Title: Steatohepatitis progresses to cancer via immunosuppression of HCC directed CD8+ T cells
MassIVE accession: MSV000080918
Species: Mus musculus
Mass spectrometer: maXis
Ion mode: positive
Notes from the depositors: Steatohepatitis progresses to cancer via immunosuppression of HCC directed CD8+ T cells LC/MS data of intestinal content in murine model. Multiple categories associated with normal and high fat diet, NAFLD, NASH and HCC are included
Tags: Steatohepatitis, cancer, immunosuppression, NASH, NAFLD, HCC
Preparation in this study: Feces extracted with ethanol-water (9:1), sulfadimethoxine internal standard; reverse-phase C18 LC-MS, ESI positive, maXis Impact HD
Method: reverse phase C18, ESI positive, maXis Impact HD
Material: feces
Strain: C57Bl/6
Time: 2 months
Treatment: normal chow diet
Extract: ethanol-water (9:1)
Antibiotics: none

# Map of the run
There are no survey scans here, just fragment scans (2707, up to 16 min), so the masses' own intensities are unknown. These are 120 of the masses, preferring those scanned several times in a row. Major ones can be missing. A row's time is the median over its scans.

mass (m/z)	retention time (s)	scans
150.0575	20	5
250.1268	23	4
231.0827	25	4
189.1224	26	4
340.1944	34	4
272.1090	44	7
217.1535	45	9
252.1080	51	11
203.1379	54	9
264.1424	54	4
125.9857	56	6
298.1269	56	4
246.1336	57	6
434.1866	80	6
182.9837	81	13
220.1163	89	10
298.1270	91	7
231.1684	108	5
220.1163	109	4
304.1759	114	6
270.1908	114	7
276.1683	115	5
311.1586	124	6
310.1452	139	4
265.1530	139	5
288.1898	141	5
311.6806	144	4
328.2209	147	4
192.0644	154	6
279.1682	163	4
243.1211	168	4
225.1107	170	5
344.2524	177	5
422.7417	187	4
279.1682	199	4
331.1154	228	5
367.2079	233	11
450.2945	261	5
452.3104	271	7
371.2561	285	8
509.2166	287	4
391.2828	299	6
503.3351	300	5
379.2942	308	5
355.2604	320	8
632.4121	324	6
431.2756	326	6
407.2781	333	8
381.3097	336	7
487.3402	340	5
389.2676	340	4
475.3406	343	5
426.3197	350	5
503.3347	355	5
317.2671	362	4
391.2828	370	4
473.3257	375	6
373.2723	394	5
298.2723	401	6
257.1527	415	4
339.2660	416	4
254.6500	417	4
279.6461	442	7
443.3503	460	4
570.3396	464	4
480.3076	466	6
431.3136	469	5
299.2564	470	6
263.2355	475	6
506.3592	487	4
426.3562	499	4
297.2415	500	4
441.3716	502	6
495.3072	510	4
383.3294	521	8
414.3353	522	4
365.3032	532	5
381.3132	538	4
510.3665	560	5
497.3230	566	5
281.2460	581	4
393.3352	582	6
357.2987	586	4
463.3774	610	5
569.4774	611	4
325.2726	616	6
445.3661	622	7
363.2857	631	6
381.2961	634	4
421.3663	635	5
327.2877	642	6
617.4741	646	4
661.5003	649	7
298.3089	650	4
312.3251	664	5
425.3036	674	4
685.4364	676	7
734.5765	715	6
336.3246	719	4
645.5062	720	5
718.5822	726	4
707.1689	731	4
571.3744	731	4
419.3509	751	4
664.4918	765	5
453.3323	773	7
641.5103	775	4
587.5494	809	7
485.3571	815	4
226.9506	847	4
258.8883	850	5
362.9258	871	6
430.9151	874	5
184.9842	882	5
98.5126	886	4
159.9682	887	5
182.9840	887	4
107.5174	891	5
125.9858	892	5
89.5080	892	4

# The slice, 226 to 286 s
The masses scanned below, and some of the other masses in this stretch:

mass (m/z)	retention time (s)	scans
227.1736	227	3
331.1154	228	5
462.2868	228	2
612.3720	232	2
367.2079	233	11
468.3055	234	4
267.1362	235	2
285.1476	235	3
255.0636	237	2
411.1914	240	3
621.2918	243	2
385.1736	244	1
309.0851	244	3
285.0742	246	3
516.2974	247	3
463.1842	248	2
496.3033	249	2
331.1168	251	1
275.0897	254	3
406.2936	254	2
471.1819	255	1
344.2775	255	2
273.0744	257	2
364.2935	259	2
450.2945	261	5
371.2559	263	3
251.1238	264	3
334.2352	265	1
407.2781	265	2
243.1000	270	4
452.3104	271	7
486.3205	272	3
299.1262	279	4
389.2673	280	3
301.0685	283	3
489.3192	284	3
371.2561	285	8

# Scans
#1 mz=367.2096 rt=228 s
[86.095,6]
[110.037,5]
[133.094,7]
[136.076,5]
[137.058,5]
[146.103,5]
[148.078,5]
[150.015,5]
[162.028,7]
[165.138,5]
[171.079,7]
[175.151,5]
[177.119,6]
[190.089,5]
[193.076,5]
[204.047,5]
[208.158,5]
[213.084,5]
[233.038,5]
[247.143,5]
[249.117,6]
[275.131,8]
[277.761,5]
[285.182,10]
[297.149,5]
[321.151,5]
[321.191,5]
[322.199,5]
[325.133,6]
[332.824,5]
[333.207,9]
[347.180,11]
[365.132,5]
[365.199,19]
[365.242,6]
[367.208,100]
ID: Fragments with one fitting formula: 165.138 C10H17N2+, 86.095 C5H12N+. Often a marker: 86.095 (leucine or isoleucine immonium); isomers are possible.

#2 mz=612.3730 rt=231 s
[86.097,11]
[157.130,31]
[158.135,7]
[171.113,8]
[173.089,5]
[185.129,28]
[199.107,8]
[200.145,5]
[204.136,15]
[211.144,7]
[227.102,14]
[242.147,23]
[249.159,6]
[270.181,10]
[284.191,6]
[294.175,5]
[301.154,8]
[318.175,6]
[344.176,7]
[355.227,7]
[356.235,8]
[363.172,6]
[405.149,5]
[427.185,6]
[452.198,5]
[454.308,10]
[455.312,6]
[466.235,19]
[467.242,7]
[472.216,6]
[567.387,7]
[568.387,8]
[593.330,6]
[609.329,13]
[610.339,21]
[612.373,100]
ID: Mass differences fit CO2 to 568.387. Fragments with one fitting formula: 86.097 C5H12N+. Often a marker: 86.097 (leucine or isoleucine immonium); isomers are possible.

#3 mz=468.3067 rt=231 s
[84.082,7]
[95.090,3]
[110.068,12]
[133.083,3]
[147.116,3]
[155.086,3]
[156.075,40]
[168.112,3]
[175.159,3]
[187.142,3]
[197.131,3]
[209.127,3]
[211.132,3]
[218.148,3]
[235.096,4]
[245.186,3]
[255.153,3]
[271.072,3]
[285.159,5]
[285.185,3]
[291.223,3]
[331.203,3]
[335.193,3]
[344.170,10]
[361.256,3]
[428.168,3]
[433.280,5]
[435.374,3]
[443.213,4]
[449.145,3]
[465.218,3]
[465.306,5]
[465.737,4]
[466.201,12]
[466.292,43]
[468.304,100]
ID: Ion formula probably C24H42N3O6+. A better scan would help confirm this.

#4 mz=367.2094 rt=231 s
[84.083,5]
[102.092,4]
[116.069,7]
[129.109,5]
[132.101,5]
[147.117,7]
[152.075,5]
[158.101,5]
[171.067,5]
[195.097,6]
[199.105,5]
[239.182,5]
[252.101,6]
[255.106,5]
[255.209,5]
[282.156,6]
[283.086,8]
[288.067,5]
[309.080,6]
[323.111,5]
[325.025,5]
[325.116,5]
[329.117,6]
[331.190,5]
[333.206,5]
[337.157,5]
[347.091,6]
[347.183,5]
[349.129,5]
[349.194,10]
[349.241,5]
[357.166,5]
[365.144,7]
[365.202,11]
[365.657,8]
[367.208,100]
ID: Ion formula probably C20H31O6+. A better scan would help confirm this.

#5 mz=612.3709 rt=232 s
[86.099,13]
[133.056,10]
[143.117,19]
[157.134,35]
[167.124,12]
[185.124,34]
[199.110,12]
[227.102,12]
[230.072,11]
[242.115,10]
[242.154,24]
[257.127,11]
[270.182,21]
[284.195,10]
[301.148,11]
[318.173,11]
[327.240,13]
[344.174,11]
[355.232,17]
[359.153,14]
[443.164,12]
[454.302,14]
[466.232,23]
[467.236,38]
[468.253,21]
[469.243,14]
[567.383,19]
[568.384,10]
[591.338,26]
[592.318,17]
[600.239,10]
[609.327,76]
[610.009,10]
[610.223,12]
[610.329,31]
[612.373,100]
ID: Mass differences fit CO2 to 568.384. Fragments with one fitting formula: 157.134 C8H17N2O+.

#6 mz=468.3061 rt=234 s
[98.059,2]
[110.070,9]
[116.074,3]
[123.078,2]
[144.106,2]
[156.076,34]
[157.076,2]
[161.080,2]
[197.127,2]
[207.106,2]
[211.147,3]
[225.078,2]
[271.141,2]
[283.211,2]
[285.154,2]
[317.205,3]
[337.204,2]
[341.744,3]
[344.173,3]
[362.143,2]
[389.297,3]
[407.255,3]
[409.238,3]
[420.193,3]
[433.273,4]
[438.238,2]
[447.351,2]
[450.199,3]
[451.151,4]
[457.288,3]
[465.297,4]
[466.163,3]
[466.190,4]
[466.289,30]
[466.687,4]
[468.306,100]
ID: Ion formula probably C24H42N3O6+. A better scan would help confirm this.

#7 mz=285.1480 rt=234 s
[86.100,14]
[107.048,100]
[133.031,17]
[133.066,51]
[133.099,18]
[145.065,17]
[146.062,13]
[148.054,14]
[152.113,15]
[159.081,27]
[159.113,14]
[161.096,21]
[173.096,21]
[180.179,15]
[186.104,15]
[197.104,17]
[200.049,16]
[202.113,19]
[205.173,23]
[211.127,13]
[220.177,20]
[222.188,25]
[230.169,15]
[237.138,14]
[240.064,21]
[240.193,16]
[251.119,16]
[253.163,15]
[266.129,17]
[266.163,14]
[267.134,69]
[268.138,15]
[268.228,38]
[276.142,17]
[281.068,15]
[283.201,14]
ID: Ion formula C18H21O3+; adduct and structure open. Much of the strong signal is not assigned to this ion.

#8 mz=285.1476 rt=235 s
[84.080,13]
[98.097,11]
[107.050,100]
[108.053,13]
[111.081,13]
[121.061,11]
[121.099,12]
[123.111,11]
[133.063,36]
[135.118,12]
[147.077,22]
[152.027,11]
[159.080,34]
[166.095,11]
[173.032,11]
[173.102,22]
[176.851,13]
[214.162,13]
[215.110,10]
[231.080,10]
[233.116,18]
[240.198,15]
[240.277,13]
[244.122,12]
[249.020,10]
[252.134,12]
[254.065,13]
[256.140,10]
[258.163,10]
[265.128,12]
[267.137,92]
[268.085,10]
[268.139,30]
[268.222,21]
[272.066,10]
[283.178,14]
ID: Mass differences fit H2O to 267.137. Fragments with one fitting formula: 111.081 C7H11O+, 98.097 C6H12N+, 84.080 C5H10N+.

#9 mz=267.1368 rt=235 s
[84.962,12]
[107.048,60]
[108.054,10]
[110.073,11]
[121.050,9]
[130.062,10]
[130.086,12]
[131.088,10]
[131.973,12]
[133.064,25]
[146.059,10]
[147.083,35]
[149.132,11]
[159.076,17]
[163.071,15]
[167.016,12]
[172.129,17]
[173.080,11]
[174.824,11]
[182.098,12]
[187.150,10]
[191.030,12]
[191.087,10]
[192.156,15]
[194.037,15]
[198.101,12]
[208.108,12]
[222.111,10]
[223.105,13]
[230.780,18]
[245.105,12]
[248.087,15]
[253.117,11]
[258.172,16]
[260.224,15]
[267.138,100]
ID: Ion formula probably C18H19O2+. Much of the strong signal is not assigned to this ion.

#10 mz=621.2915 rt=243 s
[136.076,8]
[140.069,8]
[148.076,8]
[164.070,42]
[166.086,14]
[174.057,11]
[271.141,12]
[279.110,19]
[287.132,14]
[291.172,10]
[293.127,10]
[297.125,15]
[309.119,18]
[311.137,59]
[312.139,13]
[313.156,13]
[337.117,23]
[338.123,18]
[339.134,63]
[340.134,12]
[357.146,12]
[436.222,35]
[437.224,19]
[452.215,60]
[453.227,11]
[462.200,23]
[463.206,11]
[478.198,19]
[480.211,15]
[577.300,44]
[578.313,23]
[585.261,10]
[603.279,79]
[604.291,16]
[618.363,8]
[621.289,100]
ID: C33H41N4O8+; most likely C33H40N4O8 as [M+H]+. No structure assigned. Class: Tetrapyrroles and derivatives.
Annotated peaks: m/z 621.289 C33H41N4O8+ precursor; m/z 603.279 C33H39N4O7+; m/z 577.300 C32H41N4O6+; m/z 462.200 C26H28N3O5+; m/z 452.215 C25H30N3O5+; m/z 340.134 C23H18NO2+; m/z 338.123 C16H20NO7+; m/z 337.117 C19H17N2O4+; m/z 311.137 C18H19N2O3+; m/z 309.119 C13H17N4O5+; m/z 297.125 C22H17O+; m/z 293.127 C18H17N2O2+; m/z 291.172 C21H23O+; m/z 166.086 C9H12NO2+; m/z 164.070 C9H10NO2+; m/z 148.076 C9H10NO+; m/z 140.069 C7H10NO2+; m/z 136.076 C8H10NO+

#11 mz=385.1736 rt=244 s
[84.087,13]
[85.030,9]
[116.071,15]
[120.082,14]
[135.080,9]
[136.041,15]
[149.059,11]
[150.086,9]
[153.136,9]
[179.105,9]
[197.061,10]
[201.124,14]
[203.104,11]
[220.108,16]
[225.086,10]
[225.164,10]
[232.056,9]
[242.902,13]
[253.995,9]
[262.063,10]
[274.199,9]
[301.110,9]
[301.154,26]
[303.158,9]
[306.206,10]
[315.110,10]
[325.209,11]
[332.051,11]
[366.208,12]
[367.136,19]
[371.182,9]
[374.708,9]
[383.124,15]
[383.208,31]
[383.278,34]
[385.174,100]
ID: Fragments with one fitting formula: 116.071 C5H10NO2+, 85.030 C4H5O2+.

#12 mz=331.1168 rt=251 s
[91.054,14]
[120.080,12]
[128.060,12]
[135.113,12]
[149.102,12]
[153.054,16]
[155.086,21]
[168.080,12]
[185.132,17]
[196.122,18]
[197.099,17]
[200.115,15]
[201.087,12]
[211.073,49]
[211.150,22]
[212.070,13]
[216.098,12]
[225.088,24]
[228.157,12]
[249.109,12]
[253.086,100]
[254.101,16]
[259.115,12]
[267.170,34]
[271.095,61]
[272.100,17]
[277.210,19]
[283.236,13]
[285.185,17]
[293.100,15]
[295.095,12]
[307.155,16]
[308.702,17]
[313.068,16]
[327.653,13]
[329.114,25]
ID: Mass differences fit 2 H2O to 295.095, C2H4O2 to 271.095, C6H8O6 to 155.086. Fragments with one fitting formula: 91.054 C7H7+.

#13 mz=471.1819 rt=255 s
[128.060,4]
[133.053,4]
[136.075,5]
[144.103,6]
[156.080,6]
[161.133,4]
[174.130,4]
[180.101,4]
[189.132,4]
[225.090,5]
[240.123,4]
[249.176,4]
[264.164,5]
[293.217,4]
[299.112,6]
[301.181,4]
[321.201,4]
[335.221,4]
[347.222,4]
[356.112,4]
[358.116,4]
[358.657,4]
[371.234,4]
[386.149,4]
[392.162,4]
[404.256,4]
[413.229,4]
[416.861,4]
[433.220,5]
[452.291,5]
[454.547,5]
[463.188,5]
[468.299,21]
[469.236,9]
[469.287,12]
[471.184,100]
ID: Fragments with one fitting formula: 161.133 C12H17+, 144.103 C7H14NO2+.

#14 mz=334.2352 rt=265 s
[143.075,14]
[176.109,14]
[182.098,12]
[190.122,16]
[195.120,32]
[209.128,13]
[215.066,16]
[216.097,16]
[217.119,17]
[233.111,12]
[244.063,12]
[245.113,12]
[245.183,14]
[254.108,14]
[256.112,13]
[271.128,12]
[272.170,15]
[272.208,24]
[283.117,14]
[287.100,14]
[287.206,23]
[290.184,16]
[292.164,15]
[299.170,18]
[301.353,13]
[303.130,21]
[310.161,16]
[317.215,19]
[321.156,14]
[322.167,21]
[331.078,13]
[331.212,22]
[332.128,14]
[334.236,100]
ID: Ion formula probably C20H32NO3+. A better scan would help confirm this. Much of the strong signal is not assigned to this ion.

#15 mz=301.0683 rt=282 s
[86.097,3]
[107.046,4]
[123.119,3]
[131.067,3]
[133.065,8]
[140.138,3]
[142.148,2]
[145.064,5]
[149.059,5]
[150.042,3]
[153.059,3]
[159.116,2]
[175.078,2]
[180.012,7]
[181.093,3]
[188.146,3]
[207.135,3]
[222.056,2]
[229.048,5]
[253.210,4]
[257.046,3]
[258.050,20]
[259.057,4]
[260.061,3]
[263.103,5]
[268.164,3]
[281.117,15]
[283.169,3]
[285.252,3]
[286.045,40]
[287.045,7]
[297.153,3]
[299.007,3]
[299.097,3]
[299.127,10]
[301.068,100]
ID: Ion formula C16H13O6+; adduct and structure open.
Annotated peaks: m/z 301.068 C16H13O6+ precursor; m/z 259.057 C14H11O5+; m/z 229.048 C13H9O4+; m/z 149.059 C9H9O2+; m/z 145.064 C10H9O+; m/z 133.065 C9H9O+

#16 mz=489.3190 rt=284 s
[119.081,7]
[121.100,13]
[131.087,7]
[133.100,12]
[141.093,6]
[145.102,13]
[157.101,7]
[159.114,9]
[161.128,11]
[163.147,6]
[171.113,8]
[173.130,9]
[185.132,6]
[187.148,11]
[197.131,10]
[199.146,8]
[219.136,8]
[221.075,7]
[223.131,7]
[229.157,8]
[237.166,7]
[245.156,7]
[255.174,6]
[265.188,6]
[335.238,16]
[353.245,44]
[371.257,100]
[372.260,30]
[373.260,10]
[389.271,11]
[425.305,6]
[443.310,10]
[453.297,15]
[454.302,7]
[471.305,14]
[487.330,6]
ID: Ion formula C29H45O6+; adduct and structure open.
Annotated peaks: m/z 471.305 C29H43O5+; m/z 453.297 C29H41O4+; m/z 425.305 C28H41O3+; m/z 371.257 C24H35O3+; m/z 353.245 C24H33O2+; m/z 255.174 C18H23O+; m/z 229.157 C16H21O+; m/z 223.131 C13H19O3+; m/z 219.136 C14H19O2+; m/z 199.146 C15H19+; m/z 197.131 C15H17+; m/z 187.148 C14H19+; m/z 185.132 C14H17+; m/z 173.130 C13H17+; m/z 163.147 C12H19+; m/z 157.101 C12H13+; m/z 145.102 C11H13+; m/z 133.100 C10H13+; m/z 121.100 C9H13+

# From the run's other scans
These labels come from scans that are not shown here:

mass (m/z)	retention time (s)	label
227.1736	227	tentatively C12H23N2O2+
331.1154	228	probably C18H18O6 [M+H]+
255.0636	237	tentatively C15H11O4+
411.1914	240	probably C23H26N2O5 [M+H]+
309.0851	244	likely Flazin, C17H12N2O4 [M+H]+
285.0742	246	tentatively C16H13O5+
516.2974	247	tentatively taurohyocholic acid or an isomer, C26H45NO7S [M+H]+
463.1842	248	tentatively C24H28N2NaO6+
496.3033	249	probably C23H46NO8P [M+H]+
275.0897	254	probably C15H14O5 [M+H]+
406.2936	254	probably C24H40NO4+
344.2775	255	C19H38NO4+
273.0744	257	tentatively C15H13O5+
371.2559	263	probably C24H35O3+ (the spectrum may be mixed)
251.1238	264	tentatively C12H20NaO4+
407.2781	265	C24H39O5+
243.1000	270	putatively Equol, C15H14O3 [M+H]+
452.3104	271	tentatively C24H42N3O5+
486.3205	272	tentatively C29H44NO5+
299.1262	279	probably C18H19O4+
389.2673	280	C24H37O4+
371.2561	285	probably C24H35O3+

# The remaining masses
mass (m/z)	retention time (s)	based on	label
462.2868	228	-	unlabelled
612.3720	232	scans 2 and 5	unlabelled
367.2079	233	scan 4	tentatively C20H31O6+
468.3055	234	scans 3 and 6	tentatively C24H42N3O6+
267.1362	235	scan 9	tentatively C18H19O2+ (the spectrum may be mixed)
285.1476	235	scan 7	probably C18H21O3+ (the spectrum may be mixed)
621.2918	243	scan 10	probably C33H40N4O8 [M+H]+
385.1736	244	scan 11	unlabelled
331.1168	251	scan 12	unlabelled
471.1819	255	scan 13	unlabelled
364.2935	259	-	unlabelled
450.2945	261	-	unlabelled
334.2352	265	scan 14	tentatively C20H32NO3+ (the spectrum may be mixed)
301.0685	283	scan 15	C16H13O6+
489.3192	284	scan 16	C29H45O6+